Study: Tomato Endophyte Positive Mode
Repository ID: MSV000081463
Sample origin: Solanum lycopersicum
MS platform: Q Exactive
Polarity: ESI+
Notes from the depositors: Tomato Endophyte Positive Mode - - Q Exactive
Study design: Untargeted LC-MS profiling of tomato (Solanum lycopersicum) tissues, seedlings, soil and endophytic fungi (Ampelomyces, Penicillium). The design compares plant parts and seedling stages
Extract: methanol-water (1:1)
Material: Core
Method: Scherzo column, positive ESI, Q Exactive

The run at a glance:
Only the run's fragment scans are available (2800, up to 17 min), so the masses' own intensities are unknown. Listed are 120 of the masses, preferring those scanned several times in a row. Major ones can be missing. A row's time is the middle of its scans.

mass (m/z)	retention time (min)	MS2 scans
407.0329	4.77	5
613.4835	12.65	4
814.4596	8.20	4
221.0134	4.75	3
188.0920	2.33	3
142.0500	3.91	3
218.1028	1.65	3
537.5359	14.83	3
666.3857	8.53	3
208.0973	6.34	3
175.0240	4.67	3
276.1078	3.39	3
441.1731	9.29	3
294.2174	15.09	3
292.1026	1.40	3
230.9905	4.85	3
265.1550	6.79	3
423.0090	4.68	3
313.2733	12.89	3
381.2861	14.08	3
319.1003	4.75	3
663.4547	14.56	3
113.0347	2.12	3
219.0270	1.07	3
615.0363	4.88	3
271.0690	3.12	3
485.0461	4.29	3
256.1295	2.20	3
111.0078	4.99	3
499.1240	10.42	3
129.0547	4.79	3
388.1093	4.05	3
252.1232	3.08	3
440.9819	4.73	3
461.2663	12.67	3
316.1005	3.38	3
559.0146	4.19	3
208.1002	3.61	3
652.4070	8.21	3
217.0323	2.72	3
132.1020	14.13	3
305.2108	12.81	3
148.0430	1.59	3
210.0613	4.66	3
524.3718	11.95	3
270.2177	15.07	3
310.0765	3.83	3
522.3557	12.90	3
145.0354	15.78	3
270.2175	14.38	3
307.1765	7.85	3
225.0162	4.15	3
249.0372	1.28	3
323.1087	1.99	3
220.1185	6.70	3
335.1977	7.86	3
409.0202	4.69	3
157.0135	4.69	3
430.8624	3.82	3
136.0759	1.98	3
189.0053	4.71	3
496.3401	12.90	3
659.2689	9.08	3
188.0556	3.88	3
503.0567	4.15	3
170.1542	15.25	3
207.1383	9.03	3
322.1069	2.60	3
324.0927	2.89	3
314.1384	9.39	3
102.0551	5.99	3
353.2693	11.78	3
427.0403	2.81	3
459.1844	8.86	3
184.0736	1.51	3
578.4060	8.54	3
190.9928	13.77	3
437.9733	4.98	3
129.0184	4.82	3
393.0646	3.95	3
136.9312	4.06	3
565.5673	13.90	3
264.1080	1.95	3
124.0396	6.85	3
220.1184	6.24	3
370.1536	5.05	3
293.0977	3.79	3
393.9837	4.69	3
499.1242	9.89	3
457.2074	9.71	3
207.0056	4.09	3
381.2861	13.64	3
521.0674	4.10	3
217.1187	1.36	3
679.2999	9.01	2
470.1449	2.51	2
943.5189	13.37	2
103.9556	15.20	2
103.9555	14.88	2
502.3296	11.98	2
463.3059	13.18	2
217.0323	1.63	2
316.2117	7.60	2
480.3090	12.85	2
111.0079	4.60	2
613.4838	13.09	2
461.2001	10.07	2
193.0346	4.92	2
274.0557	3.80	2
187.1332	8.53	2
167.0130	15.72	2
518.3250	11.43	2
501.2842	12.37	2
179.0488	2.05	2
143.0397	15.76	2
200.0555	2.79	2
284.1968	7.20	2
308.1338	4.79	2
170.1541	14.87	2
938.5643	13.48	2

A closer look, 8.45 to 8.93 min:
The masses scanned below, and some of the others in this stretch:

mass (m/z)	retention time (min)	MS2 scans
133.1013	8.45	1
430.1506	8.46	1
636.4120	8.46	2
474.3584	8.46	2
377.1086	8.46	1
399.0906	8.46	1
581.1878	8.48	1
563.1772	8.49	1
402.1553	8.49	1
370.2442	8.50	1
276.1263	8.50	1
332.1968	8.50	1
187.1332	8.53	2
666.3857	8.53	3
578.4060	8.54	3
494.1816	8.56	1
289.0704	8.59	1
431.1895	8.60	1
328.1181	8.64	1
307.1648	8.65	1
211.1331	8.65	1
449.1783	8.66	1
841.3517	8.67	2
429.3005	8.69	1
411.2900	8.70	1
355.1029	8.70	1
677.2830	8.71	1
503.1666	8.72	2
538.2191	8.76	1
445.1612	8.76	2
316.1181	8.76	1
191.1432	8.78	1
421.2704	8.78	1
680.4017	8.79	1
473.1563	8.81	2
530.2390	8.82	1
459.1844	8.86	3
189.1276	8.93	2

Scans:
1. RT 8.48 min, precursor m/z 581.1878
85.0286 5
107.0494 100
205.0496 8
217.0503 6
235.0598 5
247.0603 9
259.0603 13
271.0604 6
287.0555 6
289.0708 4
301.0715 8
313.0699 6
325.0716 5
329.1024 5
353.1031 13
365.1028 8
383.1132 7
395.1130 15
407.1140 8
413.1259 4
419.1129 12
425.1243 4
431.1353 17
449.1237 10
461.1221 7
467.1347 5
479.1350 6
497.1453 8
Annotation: Likely formula C27H32O14 ([M+H]+, ion C27H33O14+).
Structure candidates for C27H34O15 [M+H-H2O]+, most likely first:
Phloretin + C-Hex, C-Hex, O=C(CCc1ccc(O)cc1)c1c(O)c(C2OC(CO)C(O)C(O)C2O)c(O)c(C2OC(CO)C(O)C(O)C2O)c1O: 0.10
other: 0.90
Assigned peaks:
m/z 85.0286 C4H5O2+
m/z 107.0494 C7H7O+
m/z 205.0496 C11H9O4+
m/z 217.0503 C12H9O4+
m/z 235.0598 C12H11O5+
m/z 247.0603 C13H11O5+
m/z 259.0603 C14H11O5+
m/z 271.0604 C15H11O5+
m/z 287.0555 C15H11O6+
m/z 289.0708 C15H13O6+
m/z 301.0715 C16H13O6+
m/z 313.0699 C17H13O6+
m/z 325.0716 C18H13O6+
m/z 329.1024 C18H17O6+
m/z 353.1031 C20H17O6+
m/z 383.1132 C21H19O7+ loss of C6H14O7
m/z 419.1129 C24H19O7+
m/z 431.1353 C22H23O9+ loss of C5H10O5
m/z 449.1237 C25H21O8+
m/z 461.1221 C26H21O8+
m/z 467.1347 C25H23O9+
m/z 479.1350 C26H23O9+
m/z 497.1453 C26H25O10+

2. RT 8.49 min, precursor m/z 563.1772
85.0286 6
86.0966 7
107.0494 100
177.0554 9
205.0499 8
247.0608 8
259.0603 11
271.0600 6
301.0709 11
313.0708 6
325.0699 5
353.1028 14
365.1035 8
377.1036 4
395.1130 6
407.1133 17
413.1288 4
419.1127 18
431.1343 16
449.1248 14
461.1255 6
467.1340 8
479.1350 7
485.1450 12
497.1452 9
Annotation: Comes out with scan 1, and together they fit one molecule, C27H32O14, as [M+H]+ there and [M+H-H2O]+ here. So this ion is probably C27H31O13+.
Assigned peaks:
m/z 85.0286 C4H5O2+
m/z 107.0494 C7H7O+
m/z 177.0554 C10H9O3+
m/z 205.0499 C11H9O4+
m/z 247.0608 C13H11O5+
m/z 259.0603 C14H11O5+
m/z 271.0600 C15H11O5+
m/z 301.0709 C16H13O6+
m/z 313.0708 C17H13O6+
m/z 325.0699 C18H13O6+
m/z 353.1028 C20H17O6+
m/z 365.1035 C21H17O6+ loss of C6H14O7
m/z 395.1130 C22H19O7+ loss of C5H12O6
m/z 413.1288 C15H25O13+ loss of C12H6
m/z 419.1127 C24H19O7+
m/z 431.1343 C22H23O9+ loss of C5H8O4
m/z 449.1248 C25H21O8+
m/z 461.1255 C26H21O8+
m/z 467.1340 C25H23O9+
m/z 479.1350 C26H23O9+
m/z 485.1450 C25H25O10+ loss of C2H6O3
m/z 497.1452 C26H25O10+

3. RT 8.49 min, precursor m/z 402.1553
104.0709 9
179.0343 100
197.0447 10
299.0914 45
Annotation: Best ion formula, uncertain: C21H24NO7+.
Assigned peaks:
m/z 104.0709 C4H10NO2+
m/z 179.0343 C9H7O4+
m/z 197.0447 C9H9O5+
m/z 299.0914 C17H15O5+ loss of C4H9NO2

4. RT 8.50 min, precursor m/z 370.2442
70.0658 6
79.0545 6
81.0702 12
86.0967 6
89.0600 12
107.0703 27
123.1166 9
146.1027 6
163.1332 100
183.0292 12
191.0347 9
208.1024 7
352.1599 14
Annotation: Ranked ion formulas (unconfirmed): C16H36NO8+, score 0.81. Assuming C16H36NO8+: peaks explained: 163.1332 C8H19O3+, 123.1166 C9H15+, 107.0703 C4H11O3+, 89.0600 C4H9O2+, 81.0702 C6H9+, 79.0545 C6H7+.

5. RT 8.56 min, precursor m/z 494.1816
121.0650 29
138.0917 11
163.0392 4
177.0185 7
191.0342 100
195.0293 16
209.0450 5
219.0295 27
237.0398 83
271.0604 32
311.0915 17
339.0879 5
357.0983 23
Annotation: Ranked ion formulas (unconfirmed): C27H28NO8+, score 0.80. Assuming C27H28NO8+: assigned ions: 357.0983 C19H17O7+, 339.0879 C19H15O6+, 311.0915 C18H15O5+, 271.0604 C15H11O5+, 237.0398 C11H9O6+, 219.0295 C11H7O5+, 209.0450 C10H9O5+, 195.0293 C9H7O5+, 191.0342 C10H7O4+, 177.0185 C9H5O4+, 163.0392 C9H7O3+, 138.0917 C8H12NO+, 121.0650 C8H9O+.

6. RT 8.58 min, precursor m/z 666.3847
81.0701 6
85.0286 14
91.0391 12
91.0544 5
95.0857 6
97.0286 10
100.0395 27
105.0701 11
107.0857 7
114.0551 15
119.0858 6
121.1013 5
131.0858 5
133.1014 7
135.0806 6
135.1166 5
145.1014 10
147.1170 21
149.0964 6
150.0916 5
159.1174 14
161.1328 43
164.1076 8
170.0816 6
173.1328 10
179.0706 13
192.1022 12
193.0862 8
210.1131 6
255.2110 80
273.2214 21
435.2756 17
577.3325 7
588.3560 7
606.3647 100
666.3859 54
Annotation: Best ion formula, uncertain: C35H56NO11+.
Assigned peaks:
m/z 81.0701 C6H9+
m/z 85.0286 C4H5O2+
m/z 91.0391 C3H7O3+
m/z 91.0544 C7H7+
m/z 95.0857 C7H11+
m/z 97.0286 C5H5O2+
m/z 100.0395 C4H6NO2+
m/z 105.0701 C8H9+
m/z 107.0857 C8H11+
m/z 114.0551 C5H8NO2+
m/z 119.0858 C9H11+
m/z 121.1013 C9H13+
m/z 131.0858 C10H11+
m/z 133.1014 C10H13+
m/z 135.0806 C9H11O+
m/z 135.1166 C10H15+
m/z 145.1014 C11H13+
m/z 147.1170 C11H15+
m/z 149.0964 C10H13O+
m/z 150.0916 C9H12NO+
m/z 159.1174 C12H15+
m/z 161.1328 C12H17+
m/z 164.1076 C10H14NO+
m/z 170.0816 C8H12NO3+
m/z 173.1328 C13H17+
m/z 179.0706 C10H11O3+
m/z 192.1022 C11H14NO2+
m/z 193.0862 C11H13O3+
m/z 210.1131 C11H16NO3+
m/z 255.2110 C19H27+
m/z 273.2214 C19H29O+
m/z 435.2756 C25H39O6+
m/z 588.3560 C33H50NO8+ loss of C2H6O3
m/z 606.3647 C33H52NO9+ loss of C2H4O2
m/z 666.3859 C35H56NO11+ (precursor)

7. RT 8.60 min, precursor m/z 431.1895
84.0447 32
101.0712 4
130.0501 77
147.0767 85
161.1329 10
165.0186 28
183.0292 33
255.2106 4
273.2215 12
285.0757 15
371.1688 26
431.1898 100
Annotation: Ranked ion formulas (unconfirmed): C16H27N6O8+, score 0.09. Mass differences fit C2H4O2 to 371.1688. By mass alone: 161.1329 C12H17+, 147.0767 C5H11N2O3+, 130.0501 C5H8NO3+, 101.0712 C4H9N2O+, 84.0447 C4H6NO+. Possible markers: 84.0447 (glutamate or glutamine fragment).

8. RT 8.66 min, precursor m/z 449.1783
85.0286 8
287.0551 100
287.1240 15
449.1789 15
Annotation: Likely formula C21H30O9 ([M+Na]+, ion C21H30NaO9+).

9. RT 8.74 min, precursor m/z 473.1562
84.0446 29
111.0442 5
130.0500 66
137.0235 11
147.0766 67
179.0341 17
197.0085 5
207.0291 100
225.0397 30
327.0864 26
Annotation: Best ion formula, uncertain: C23H25N2O9+.
Assigned peaks:
m/z 84.0446 C4H6NO+
m/z 111.0442 C6H7O2+
m/z 130.0500 C5H8NO3+
m/z 137.0235 C7H5O3+
m/z 147.0766 C5H11N2O3+
m/z 179.0341 C9H7O4+
m/z 197.0085 C8H5O6+
m/z 207.0291 C10H7O5+
m/z 225.0397 C10H9O6+
m/z 327.0864 C18H15O6+ loss of C5H10N2O3

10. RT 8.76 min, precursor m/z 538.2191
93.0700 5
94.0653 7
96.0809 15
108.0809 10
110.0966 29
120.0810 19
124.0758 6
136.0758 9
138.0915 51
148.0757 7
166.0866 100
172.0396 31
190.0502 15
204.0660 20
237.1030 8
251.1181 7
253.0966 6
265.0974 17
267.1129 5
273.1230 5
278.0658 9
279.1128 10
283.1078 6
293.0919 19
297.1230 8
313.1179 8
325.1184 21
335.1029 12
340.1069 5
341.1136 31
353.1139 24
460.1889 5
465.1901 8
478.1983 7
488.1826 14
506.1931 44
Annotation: Likely formula C28H31N3O8 ([M+H]+, ion C28H32N3O8+).
Assigned peaks:
m/z 93.0700 C7H9+
m/z 94.0653 C6H8N+
m/z 96.0809 C6H10N+
m/z 108.0809 C7H10N+
m/z 110.0966 C7H12N+
m/z 120.0810 C8H10N+
m/z 124.0758 C7H10NO+
m/z 136.0758 C8H10NO+
m/z 138.0915 C8H12NO+
m/z 148.0757 C9H10NO+
m/z 166.0866 C9H12NO2+
m/z 172.0396 C10H6NO2+
m/z 190.0502 C10H8NO3+
m/z 204.0660 C11H10NO3+
m/z 237.1030 C15H13N2O+
m/z 251.1181 C16H15N2O+
m/z 253.0966 C15H13N2O2+
m/z 265.0974 C16H13N2O2+
m/z 267.1129 C16H15N2O2+
m/z 273.1230 C15H17N2O3+
m/z 278.0658 C13H12NO6+
m/z 279.1128 C17H15N2O2+
m/z 283.1078 C16H15N2O3+
m/z 293.0919 C17H13N2O3+
m/z 297.1230 C17H17N2O3+
m/z 313.1179 C17H17N2O4+
m/z 325.1184 C18H17N2O4+
m/z 335.1029 C19H15N2O4+
m/z 341.1136 C18H17N2O5+ loss of C10H15NO3
m/z 353.1139 C19H17N2O5+ loss of C9H15NO3
m/z 478.1983 C26H28N3O6+ loss of C2H4O2
m/z 488.1826 C27H26N3O6+
m/z 506.1931 C27H28N3O7+ loss of CH4O

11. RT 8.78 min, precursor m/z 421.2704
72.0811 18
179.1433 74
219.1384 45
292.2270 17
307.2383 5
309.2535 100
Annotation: Best ion formula, uncertain: C23H37N2O5+.
Assigned peaks:
m/z 72.0811 C4H10N+
m/z 179.1433 C12H19O+
m/z 219.1384 C14H19O2+
m/z 292.2270 C18H30NO2+ loss of C5H7NO3
m/z 307.2383 C18H31N2O2+ loss of C5H6O3
m/z 309.2535 C18H33N2O2+ loss of C5H4O3

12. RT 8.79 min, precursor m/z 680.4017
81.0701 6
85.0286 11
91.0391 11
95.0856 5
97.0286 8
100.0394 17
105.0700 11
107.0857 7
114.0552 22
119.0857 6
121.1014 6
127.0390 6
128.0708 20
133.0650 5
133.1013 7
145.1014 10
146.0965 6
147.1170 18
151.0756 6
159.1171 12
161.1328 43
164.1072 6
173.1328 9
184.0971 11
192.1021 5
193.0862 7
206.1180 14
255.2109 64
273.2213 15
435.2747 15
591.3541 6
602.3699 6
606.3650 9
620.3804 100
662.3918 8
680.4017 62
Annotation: Ranked ion formulas (unconfirmed): C36H58NO11+, score 0.81. Assuming C36H58NO11+: assigned ions: 662.3918 C36H56NO10+, 620.3804 C34H54NO9+, 606.3650 C33H52NO9+, 602.3699 C34H52NO8+, 591.3541 C33H51O9+, 435.2747 C25H39O6+, 273.2213 C19H29O+, 255.2109 C19H27+, 206.1180 C12H16NO2+, 193.0862 C11H13O3+, 192.1021 C11H14NO2+, 184.0971 C9H14NO3+, 173.1328 C13H17+, 164.1072 C10H14NO+, 161.1328 C12H17+, 159.1171 C12H15+, 151.0756 C9H11O2+, 147.1170 C11H15+, 146.0965 C10H12N+, 145.1014 C11H13+, 133.1013 C10H13+, 133.0650 C9H9O+, 128.0708 C6H10NO2+, 127.0390 C6H7O3+, 121.1014 C9H13+, 119.0857 C9H11+, 114.0552 C5H8NO2+, 107.0857 C8H11+, 105.0700 C8H9+, 100.0394 C4H6NO2+, 97.0286 C5H5O2+, 95.0856 C7H11+, 91.0391 C3H7O3+, 85.0286 C4H5O2+, 81.0701 C6H9+. Mass differences fit C2H4O2 to 620.3804.

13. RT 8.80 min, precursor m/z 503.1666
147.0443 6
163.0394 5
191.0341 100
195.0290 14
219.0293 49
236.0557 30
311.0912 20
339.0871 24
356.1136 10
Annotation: Likely formula C24H26N2O10 ([M+H]+, ion C24H27N2O10+). This scan alone may not settle the call.
Assigned peaks:
m/z 147.0443 C9H7O2+
m/z 163.0394 C9H7O3+
m/z 191.0341 C10H7O4+
m/z 195.0290 C9H7O5+
m/z 219.0293 C11H7O5+
m/z 236.0557 C11H10NO5+
m/z 311.0912 C18H15O5+ loss of C6H12N2O5
m/z 339.0871 C19H15O6+ loss of C5H12N2O4
m/z 356.1136 C19H18NO6+ loss of C5H9NO4

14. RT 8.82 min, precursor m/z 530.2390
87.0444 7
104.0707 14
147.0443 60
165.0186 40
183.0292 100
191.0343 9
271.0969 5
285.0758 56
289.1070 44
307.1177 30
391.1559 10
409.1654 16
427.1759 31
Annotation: Best ion formula, uncertain: C28H36NO9+.
Assigned peaks:
m/z 87.0444 C4H7O2+
m/z 104.0707 C4H10NO2+
m/z 147.0443 C9H7O2+
m/z 165.0186 C8H5O4+
m/z 183.0292 C8H7O5+
m/z 191.0343 C10H7O4+
m/z 271.0969 C16H15O4+
m/z 285.0758 C16H13O5+
m/z 289.1070 C16H17O5+
m/z 307.1177 C16H19O6+
m/z 409.1654 C24H25O6+ loss of C4H11NO3
m/z 427.1759 C24H27O7+ loss of C4H9NO2

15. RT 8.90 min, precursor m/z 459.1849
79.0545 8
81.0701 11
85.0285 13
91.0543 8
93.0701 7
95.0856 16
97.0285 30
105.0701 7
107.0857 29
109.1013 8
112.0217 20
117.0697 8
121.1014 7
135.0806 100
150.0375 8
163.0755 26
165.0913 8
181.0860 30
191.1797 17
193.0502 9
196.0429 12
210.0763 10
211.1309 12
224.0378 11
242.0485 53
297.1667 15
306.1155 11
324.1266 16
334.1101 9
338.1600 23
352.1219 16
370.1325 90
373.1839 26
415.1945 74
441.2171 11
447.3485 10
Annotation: Mass differences fit CO2 to 415.1945, C3H2O3 to 373.1839, C12H20O10 to 135.0806. By mass alone: 135.0806 C9H11O+, 121.1014 C9H13+, 117.0697 C9H9+, 109.1013 C8H13+, 107.0857 C8H11+, 105.0701 C8H9+, 97.0285 C5H5O2+, 95.0856 C7H11+, 93.0701 C7H9+, 91.0543 C7H7+, 85.0285 C4H5O2+, 81.0701 C6H9+, 79.0545 C6H7+.

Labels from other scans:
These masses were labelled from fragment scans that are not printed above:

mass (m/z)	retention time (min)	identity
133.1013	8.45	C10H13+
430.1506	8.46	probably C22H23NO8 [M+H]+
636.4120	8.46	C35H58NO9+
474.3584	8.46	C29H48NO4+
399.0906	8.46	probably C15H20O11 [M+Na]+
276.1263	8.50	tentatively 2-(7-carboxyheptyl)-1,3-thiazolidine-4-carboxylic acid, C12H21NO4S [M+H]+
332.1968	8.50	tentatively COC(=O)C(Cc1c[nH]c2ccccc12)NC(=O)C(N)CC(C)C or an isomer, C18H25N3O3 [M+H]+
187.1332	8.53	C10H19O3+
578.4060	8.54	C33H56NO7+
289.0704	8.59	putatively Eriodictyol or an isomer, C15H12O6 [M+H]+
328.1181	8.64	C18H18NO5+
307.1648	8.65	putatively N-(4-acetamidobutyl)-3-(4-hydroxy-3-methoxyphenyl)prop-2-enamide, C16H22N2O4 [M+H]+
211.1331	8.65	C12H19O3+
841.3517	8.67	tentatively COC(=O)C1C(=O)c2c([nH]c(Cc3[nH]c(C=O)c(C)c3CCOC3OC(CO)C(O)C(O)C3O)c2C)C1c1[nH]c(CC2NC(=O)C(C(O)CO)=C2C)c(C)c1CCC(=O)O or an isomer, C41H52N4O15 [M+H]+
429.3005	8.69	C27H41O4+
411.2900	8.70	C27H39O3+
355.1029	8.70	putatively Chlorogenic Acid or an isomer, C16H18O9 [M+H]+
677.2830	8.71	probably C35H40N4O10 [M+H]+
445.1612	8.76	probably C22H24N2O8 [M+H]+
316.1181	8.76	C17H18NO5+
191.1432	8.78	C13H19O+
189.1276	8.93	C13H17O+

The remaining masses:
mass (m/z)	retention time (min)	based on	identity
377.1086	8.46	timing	probably [M+H]+ of the molecule that gives 399.0906 (C15H20O11)
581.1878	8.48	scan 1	probably C27H32O14 [M+H]+
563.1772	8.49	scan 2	C27H31O13+
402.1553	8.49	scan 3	tentatively C21H24NO7+
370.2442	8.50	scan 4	unlabelled
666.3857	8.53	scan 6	tentatively C35H56NO11+
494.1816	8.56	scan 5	unlabelled
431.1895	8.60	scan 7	unlabelled
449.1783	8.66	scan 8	probably C21H30O9 [M+Na]+
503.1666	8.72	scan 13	probably C24H26N2O10 [M+H]+
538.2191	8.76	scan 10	probably C28H31N3O8 [M+H]+
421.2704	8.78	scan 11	tentatively C23H37N2O5+
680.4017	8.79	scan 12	unlabelled
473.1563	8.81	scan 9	tentatively C23H25N2O9+
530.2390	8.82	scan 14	tentatively C28H36NO9+
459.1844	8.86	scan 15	unlabelled

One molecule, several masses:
- At 8.46 min, 2 masses probably come from one molecule, C15H20O11: 399.0906 [M+Na]+ and 377.1086 [M+H]+.